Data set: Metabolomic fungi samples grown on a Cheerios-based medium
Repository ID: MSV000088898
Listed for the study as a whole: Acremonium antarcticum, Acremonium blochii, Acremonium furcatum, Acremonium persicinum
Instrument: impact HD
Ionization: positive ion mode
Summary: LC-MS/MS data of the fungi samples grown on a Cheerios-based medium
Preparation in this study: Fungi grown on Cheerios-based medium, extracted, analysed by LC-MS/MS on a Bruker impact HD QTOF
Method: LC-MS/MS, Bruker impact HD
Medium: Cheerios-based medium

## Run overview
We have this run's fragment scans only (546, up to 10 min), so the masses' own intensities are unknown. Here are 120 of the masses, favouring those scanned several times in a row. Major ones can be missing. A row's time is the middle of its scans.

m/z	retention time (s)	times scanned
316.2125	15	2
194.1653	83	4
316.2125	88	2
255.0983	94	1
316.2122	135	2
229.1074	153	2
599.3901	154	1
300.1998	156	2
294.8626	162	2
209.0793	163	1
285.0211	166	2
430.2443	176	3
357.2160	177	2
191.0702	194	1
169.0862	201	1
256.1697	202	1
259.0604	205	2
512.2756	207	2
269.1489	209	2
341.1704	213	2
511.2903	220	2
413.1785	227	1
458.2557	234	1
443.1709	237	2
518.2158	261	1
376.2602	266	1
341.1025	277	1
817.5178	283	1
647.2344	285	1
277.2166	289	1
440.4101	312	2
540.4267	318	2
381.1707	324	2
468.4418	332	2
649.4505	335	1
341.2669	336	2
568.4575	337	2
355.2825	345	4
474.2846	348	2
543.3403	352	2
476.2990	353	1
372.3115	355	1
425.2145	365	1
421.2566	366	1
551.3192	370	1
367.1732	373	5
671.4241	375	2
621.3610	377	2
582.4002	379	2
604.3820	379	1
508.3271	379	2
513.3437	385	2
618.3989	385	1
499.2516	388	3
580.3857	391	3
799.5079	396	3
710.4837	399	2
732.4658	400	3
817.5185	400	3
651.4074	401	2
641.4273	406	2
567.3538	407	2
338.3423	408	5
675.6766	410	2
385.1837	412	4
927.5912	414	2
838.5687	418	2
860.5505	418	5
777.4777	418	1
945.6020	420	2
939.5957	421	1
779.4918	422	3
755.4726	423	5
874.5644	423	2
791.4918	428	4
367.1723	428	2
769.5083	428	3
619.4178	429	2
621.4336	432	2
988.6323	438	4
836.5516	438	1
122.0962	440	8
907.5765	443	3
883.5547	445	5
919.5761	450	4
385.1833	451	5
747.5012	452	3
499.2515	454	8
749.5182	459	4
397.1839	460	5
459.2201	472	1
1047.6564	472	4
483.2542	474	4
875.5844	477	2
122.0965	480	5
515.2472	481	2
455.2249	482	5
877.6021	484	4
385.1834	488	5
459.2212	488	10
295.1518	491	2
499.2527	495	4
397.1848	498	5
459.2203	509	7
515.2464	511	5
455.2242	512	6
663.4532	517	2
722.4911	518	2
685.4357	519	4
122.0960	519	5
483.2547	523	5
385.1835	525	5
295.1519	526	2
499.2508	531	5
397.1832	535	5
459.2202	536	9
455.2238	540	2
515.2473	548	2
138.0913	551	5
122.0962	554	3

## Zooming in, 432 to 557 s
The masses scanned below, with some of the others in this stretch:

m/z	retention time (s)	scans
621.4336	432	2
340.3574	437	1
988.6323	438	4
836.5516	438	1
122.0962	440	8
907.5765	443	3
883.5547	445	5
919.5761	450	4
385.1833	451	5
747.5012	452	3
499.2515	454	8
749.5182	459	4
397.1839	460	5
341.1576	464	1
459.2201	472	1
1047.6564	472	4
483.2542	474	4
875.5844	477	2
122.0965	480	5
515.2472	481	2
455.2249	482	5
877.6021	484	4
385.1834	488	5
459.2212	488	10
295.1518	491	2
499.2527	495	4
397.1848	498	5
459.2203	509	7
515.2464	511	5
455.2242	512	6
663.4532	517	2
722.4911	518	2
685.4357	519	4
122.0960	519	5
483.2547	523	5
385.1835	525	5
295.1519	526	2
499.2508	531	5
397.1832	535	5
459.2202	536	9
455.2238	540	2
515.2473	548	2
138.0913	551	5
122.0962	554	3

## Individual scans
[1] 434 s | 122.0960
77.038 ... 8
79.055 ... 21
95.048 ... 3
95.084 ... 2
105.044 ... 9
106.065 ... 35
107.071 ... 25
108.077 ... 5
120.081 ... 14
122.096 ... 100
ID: Ion formula C8H12N+; adduct and structure open. Confidence 0.92.
Peak formulas, by exact mass:
- 77.038 C6H5+ (loss of C2H7N)
- 79.055 C6H7+ (loss of C2H5N)
- 106.065 C7H8N+ (loss of CH4)
- 122.096 C8H12N+ (precursor)

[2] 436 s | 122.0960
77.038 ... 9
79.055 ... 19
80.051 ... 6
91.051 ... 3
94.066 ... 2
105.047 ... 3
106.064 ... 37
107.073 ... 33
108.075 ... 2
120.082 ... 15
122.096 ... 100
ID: Ion formula C8H12N+; adduct and structure open. Confidence 0.92.
Peak formulas, by exact mass:
- 77.038 C6H5+ (loss of C2H7N)
- 79.055 C6H7+ (loss of C2H5N)
- 94.066 C6H8N+ (loss of C2H4)
- 106.064 C7H8N+ (loss of CH4)
- 122.096 C8H12N+ (precursor)

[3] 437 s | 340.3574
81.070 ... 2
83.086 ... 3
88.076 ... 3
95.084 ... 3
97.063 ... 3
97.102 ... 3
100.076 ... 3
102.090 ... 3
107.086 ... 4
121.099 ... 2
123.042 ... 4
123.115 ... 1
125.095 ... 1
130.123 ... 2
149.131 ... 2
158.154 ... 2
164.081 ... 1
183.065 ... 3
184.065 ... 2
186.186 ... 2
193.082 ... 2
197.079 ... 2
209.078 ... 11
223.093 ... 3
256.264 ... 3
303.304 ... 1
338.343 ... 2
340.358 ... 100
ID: Ion formula probably C22H46NO+. A better scan would help confirm this.

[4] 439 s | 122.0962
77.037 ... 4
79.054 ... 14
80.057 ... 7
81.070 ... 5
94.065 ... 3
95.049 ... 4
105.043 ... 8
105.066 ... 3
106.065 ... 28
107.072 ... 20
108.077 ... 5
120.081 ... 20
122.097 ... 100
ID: Ion formula C8H12N+; adduct and structure open. Confidence 1.00.
Peak formulas, by exact mass:
- 77.037 C6H5+ (loss of C2H7N)
- 79.054 C6H7+ (loss of C2H5N)
- 81.070 C6H9+ (loss of C2H3N)
- 94.065 C6H8N+ (loss of C2H4)
- 106.065 C7H8N+ (loss of CH4)
- 122.097 C8H12N+ (precursor)

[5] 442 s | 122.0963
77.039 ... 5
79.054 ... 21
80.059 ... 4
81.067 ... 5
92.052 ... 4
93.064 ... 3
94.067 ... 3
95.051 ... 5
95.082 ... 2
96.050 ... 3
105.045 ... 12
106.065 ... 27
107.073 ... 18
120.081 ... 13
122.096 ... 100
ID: C8H12N+; most likely C8H11N as [M+H]+. No structure assigned. Confidence 0.89.
Peak formulas, by exact mass:
- 77.039 C6H5+ (loss of C2H7N)
- 79.054 C6H7+ (loss of C2H5N)
- 106.065 C7H8N+ (loss of CH4)
- 122.096 C8H12N+ (precursor)
Structure candidates for C8H11N [M+H]+, most likely first:
- 2,4,6-Trimethylpyridine, Cc1cc(C)nc(C)c1: 21%
- 3,5-Xylidine, Cc1cc(C)cc(N)c1: 4%
- 2,3-Xylidine, Cc1cccc(N)c1C: 3%
- 2,4-Dimethylaniline, Cc1ccc(N)c(C)c1: 3%
- none of these: 69%

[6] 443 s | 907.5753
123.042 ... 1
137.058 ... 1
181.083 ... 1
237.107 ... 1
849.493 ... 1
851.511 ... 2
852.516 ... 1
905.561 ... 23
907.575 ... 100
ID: Ion formula probably C48H84NaO14+. A better scan would help confirm this.

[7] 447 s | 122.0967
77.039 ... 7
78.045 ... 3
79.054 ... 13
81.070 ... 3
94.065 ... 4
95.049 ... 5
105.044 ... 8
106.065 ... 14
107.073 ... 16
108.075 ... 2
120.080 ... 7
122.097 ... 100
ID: C8H12N+; most likely C8H11N as [M+H]+. No structure assigned. Confidence 1.00. Likely class: Pyridines and derivatives.
Peak formulas, by exact mass:
- 77.039 C6H5+ (loss of C2H7N)
- 79.054 C6H7+ (loss of C2H5N)
- 81.070 C6H9+ (loss of C2H3N)
- 94.065 C6H8N+ (loss of C2H4)
- 106.065 C7H8N+ (loss of CH4)
- 122.097 C8H12N+ (precursor)
Structure candidates for C8H11N [M+H]+, most likely first:
- 2,4,6-Trimethylpyridine, Cc1cc(C)nc(C)c1: 38%
- 2,3,6-trimethylpyridine, Cc1ccc(C)c(C)n1: 4%
- none of these: 58%

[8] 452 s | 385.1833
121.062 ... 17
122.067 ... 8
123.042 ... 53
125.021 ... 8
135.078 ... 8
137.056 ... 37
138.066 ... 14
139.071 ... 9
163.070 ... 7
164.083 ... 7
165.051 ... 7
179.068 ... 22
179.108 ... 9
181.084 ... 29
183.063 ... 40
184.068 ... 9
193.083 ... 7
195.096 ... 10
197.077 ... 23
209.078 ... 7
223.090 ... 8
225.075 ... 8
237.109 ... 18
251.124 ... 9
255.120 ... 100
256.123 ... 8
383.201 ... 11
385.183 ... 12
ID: Ion formula probably C17H30NaO8+. Confidence 0.60.
Peak formulas, by exact mass:
- 121.062 C6H10NaO+
- 125.021 C4H6NaO3+
- 135.078 C7H12NaO+
- 165.051 C7H10NaO3+
- 179.068 C8H12NaO3+
- 183.063 C7H12NaO4+
- 193.083 C9H14NaO3+
- 197.077 C8H14NaO4+
- 237.109 C11H18NaO4+
- 251.124 C12H20NaO4+
- 255.120 C11H20NaO5+
- 385.183 C17H30NaO8+ (precursor)

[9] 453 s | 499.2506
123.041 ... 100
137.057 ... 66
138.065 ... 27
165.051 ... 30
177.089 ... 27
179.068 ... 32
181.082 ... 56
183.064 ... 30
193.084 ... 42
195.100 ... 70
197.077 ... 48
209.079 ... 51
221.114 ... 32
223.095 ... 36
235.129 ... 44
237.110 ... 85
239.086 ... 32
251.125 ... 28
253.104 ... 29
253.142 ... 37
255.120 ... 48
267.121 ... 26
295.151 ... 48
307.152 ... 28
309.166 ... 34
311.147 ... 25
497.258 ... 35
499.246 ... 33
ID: Ranked ion formulas (unconfirmed): C23H40NaO10+ 0.13. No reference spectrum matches.

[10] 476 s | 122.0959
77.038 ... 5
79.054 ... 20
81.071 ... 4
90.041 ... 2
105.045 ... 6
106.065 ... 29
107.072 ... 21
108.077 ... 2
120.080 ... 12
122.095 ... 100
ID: Ion formula C8H12N+; adduct and structure open. Confidence 0.92.
Peak formulas, by exact mass:
- 77.038 C6H5+ (loss of C2H7N)
- 79.054 C6H7+ (loss of C2H5N)
- 81.071 C6H9+ (loss of C2H3N)
- 106.065 C7H8N+ (loss of CH4)
- 122.095 C8H12N+ (precursor)

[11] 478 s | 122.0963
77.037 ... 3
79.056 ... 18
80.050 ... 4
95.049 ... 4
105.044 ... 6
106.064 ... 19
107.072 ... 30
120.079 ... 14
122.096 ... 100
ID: C8H12N+; most likely C8H11N as [M+H]+. No structure assigned. Confidence 0.99.
Peak formulas, by exact mass:
- 77.037 C6H5+ (loss of C2H7N)
- 80.050 C5H6N+ (loss of C3H6)
- 106.064 C7H8N+ (loss of CH4)
- 122.096 C8H12N+ (precursor)
Structure candidates for C8H11N [M+H]+, most likely first:
- 2,4,6-Trimethylpyridine, Cc1cc(C)nc(C)c1: 38%
- 2,3,6-trimethylpyridine, Cc1ccc(C)c(C)n1: 4%
- none of these: 58%

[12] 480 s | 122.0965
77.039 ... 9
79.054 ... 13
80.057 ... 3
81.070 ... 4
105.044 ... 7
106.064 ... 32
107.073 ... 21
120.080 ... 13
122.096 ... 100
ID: Ion formula C8H12N+; adduct and structure open. Confidence 1.00.
Peak formulas, by exact mass:
- 77.039 C6H5+ (loss of C2H7N)
- 79.054 C6H7+ (loss of C2H5N)
- 81.070 C6H9+ (loss of C2H3N)
- 106.064 C7H8N+ (loss of CH4)
- 122.096 C8H12N+ (precursor)

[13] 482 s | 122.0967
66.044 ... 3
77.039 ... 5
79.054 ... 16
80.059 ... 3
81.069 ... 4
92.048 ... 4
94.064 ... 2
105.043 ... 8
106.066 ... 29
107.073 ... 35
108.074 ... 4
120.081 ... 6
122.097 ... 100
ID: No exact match. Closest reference: 3,5-Dimethylpyridine, Cc1cncc(C)c1 ([M+H]+ 108.0808), shifted by +14.0157 (+CH2). Ion C8H12N+, neutral C8H11N. Probably one more CH2 (methylated form or homolog); the site is not known. The scaffold is a hypothesis.
Peak formulas, by exact mass:
- 77.039 C6H5+ (loss of C2H7N)
- 79.054 C6H7+ (loss of C2H5N)
- 81.069 C6H9+ (loss of C2H3N)
- 92.048 C6H6N+ (loss of C2H6)
- 94.064 C6H8N+ (loss of C2H4)
- 106.066 C7H8N+ (loss of CH4)
- 122.097 C8H12N+ (precursor)

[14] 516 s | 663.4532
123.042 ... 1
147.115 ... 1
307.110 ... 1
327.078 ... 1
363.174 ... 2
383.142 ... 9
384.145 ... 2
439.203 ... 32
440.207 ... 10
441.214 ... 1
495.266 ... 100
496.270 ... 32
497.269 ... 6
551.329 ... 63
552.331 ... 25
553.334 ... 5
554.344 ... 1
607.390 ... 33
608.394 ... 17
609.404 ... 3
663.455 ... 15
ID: Putatively Tris(2,4-di-tert-butylphenyl)phosphate (C42H63O4P, [M+H]+): C(C)(C)(C)c1ccc(OP(=O)(Oc2ccc(C(C)(C)C)cc2C(C)(C)C)Oc2ccc(C(C)(C)C)cc2C(C)(C)C)c(C(C)(C)C)c1.
Peak formulas, by exact mass:
- 383.142 C22H24O4P+
- 439.203 C26H32O4P+
- 441.214 C26H34O4P+
- 495.266 C30H40O4P+
- 551.329 C34H48O4P+
- 607.390 C38H56O4P+ (loss of C4H8)
- 609.404 C38H58O4P+ (loss of C4H6)
- 663.455 C42H64O4P+ (precursor)

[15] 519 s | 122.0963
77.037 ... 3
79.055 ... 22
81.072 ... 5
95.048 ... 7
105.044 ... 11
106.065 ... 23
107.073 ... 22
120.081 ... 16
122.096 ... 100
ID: Ion formula C8H12N+; adduct and structure open. Confidence 0.92.
Peak formulas, by exact mass:
- 77.037 C6H5+ (loss of C2H7N)
- 79.055 C6H7+ (loss of C2H5N)
- 106.065 C7H8N+ (loss of CH4)
- 122.096 C8H12N+ (precursor)

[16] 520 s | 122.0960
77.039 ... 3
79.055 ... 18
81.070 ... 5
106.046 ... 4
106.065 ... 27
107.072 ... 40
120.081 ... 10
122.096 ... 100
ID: Ion formula C8H12N+; adduct and structure open. Confidence 1.00. Likely class: Pyridines and derivatives.
Peak formulas, by exact mass:
- 77.039 C6H5+ (loss of C2H7N)
- 79.055 C6H7+ (loss of C2H5N)
- 81.070 C6H9+ (loss of C2H3N)
- 106.065 C7H8N+ (loss of CH4)
- 122.096 C8H12N+ (precursor)

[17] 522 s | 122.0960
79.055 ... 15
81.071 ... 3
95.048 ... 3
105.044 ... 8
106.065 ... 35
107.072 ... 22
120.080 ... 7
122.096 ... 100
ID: Ion formula C8H12N+; adduct and structure open. Confidence 0.92.
Peak formulas, by exact mass:
- 79.055 C6H7+ (loss of C2H5N)
- 81.071 C6H9+ (loss of C2H3N)
- 106.065 C7H8N+ (loss of CH4)
- 122.096 C8H12N+ (precursor)

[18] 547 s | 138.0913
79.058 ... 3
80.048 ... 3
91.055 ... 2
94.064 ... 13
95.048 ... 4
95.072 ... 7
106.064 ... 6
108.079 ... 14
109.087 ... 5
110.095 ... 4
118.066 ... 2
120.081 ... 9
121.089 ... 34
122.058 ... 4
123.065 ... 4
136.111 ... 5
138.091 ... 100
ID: C8H12NO+; most likely C8H11NO as [M+H]+. No structure assigned. Confidence 0.90.
Peak formulas, by exact mass:
- 91.055 C7H7+ (loss of CH5NO)
- 94.064 C6H8N+ (loss of C2H4O)
- 95.048 C6H7O+ (loss of C2H5N)
- 106.064 C7H8N+ (loss of CH4O)
- 108.079 C7H10N+ (loss of CH2O)
- 110.095 C7H12N+ (loss of CO)
- 120.081 C8H10N+ (loss of H2O)
- 122.058 C7H8NO+ (loss of CH4)
- 138.091 C8H12NO+ (precursor)

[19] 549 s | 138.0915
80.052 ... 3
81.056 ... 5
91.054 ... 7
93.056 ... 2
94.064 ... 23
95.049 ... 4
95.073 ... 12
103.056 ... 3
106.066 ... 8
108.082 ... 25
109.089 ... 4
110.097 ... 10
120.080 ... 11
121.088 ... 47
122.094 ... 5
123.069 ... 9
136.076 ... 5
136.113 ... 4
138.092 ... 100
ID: C8H12NO+; most likely C8H11NO as [M+H]+. No structure assigned. Confidence 0.90.
Peak formulas, by exact mass:
- 91.054 C7H7+ (loss of CH5NO)
- 94.064 C6H8N+ (loss of C2H4O)
- 95.049 C6H7O+ (loss of C2H5N)
- 108.082 C7H10N+ (loss of CH2O)
- 110.097 C7H12N+ (loss of CO)
- 120.080 C8H10N+ (loss of H2O)
- 138.092 C8H12NO+ (precursor)

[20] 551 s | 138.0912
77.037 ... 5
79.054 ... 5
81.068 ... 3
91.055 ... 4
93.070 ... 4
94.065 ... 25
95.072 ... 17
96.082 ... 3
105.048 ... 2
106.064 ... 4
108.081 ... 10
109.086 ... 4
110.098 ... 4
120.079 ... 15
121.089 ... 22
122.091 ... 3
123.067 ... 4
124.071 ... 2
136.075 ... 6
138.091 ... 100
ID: C8H12NO+; most likely C8H11NO as [M+H]+. No structure assigned. Confidence 0.90.
Peak formulas, by exact mass:
- 77.037 C6H5+ (loss of C2H7NO)
- 79.054 C6H7+ (loss of C2H5NO)
- 91.055 C7H7+ (loss of CH5NO)
- 93.070 C7H9+ (loss of CH3NO)
- 94.065 C6H8N+ (loss of C2H4O)
- 106.064 C7H8N+ (loss of CH4O)
- 108.081 C7H10N+ (loss of CH2O)
- 120.079 C8H10N+ (loss of H2O)
- 138.091 C8H12NO+ (precursor)

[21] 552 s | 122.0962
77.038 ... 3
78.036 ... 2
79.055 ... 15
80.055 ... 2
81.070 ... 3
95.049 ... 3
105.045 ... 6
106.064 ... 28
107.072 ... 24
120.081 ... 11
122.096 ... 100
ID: C8H12N+; most likely C8H11N as [M+H]+. No structure assigned. Confidence 0.89.
Peak formulas, by exact mass:
- 77.038 C6H5+ (loss of C2H7N)
- 79.055 C6H7+ (loss of C2H5N)
- 81.070 C6H9+ (loss of C2H3N)
- 106.064 C7H8N+ (loss of CH4)
- 122.096 C8H12N+ (precursor)
Structure candidates for C8H11N [M+H]+, most likely first:
- 2,4,6-Trimethylpyridine, Cc1cc(C)nc(C)c1: 21%
- 3,5-Xylidine, Cc1cc(C)cc(N)c1: 4%
- 2,3-Xylidine, Cc1cccc(N)c1C: 3%
- 2,4-Dimethylaniline, Cc1ccc(N)c(C)c1: 3%
- none of these: 69%

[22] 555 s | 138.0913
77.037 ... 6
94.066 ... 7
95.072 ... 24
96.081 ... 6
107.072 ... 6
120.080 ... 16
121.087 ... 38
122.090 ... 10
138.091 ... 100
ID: C8H12NO+; most likely C8H11NO as [M+H]+. No structure assigned. Confidence 0.86.
Peak formulas, by exact mass:
- 77.037 C6H5+ (loss of C2H7NO)
- 96.081 C6H10N+ (loss of C2H2O)
- 120.080 C8H10N+ (loss of H2O)
- 138.091 C8H12NO+ (precursor)

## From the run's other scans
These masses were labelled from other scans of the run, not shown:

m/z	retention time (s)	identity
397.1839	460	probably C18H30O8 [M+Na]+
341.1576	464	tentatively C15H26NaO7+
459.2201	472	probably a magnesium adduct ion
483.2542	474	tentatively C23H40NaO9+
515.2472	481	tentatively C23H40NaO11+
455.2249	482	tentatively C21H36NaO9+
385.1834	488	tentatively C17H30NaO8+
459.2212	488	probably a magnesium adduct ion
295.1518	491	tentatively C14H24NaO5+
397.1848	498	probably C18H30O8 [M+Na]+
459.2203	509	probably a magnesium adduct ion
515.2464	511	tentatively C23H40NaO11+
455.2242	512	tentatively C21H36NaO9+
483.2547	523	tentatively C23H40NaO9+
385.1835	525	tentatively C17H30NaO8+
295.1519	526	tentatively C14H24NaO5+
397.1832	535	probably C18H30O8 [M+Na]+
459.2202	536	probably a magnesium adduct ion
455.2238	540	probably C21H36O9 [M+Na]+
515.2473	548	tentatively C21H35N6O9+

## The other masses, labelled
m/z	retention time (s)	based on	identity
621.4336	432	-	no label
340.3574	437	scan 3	tentatively C22H46NO+
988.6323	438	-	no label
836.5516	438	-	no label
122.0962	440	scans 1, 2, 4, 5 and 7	probably C8H11N [M+H]+
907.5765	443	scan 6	tentatively C48H84NaO14+
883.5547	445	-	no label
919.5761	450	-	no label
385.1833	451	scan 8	tentatively C17H30NaO8+
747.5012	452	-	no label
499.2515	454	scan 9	no label
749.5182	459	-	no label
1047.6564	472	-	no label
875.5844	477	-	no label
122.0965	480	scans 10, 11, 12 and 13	probably C8H11N [M+H]+
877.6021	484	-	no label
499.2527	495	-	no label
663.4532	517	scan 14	putatively Tris(2,4-di-tert-butylphenyl)phosphate, C42H63O4P [M+H]+, usually a lab contaminant
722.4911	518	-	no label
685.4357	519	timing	probably [M+Na]+ of the molecule that gives 663.4532 (putatively Tris(2,4-di-tert-butylphenyl)phosphate), usually a lab contaminant
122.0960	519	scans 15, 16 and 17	C8H12N+
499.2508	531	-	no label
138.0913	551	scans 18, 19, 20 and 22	probably C8H11NO [M+H]+
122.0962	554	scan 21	probably C8H11N [M+H]+

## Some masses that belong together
- At 517 s, 2 masses probably come from one molecule, putatively Tris(2,4-di-tert-butylphenyl)phosphate (C42H63O4P), usually a lab contaminant: 663.4532 [M+H]+ and 685.4357 [M+Na]+.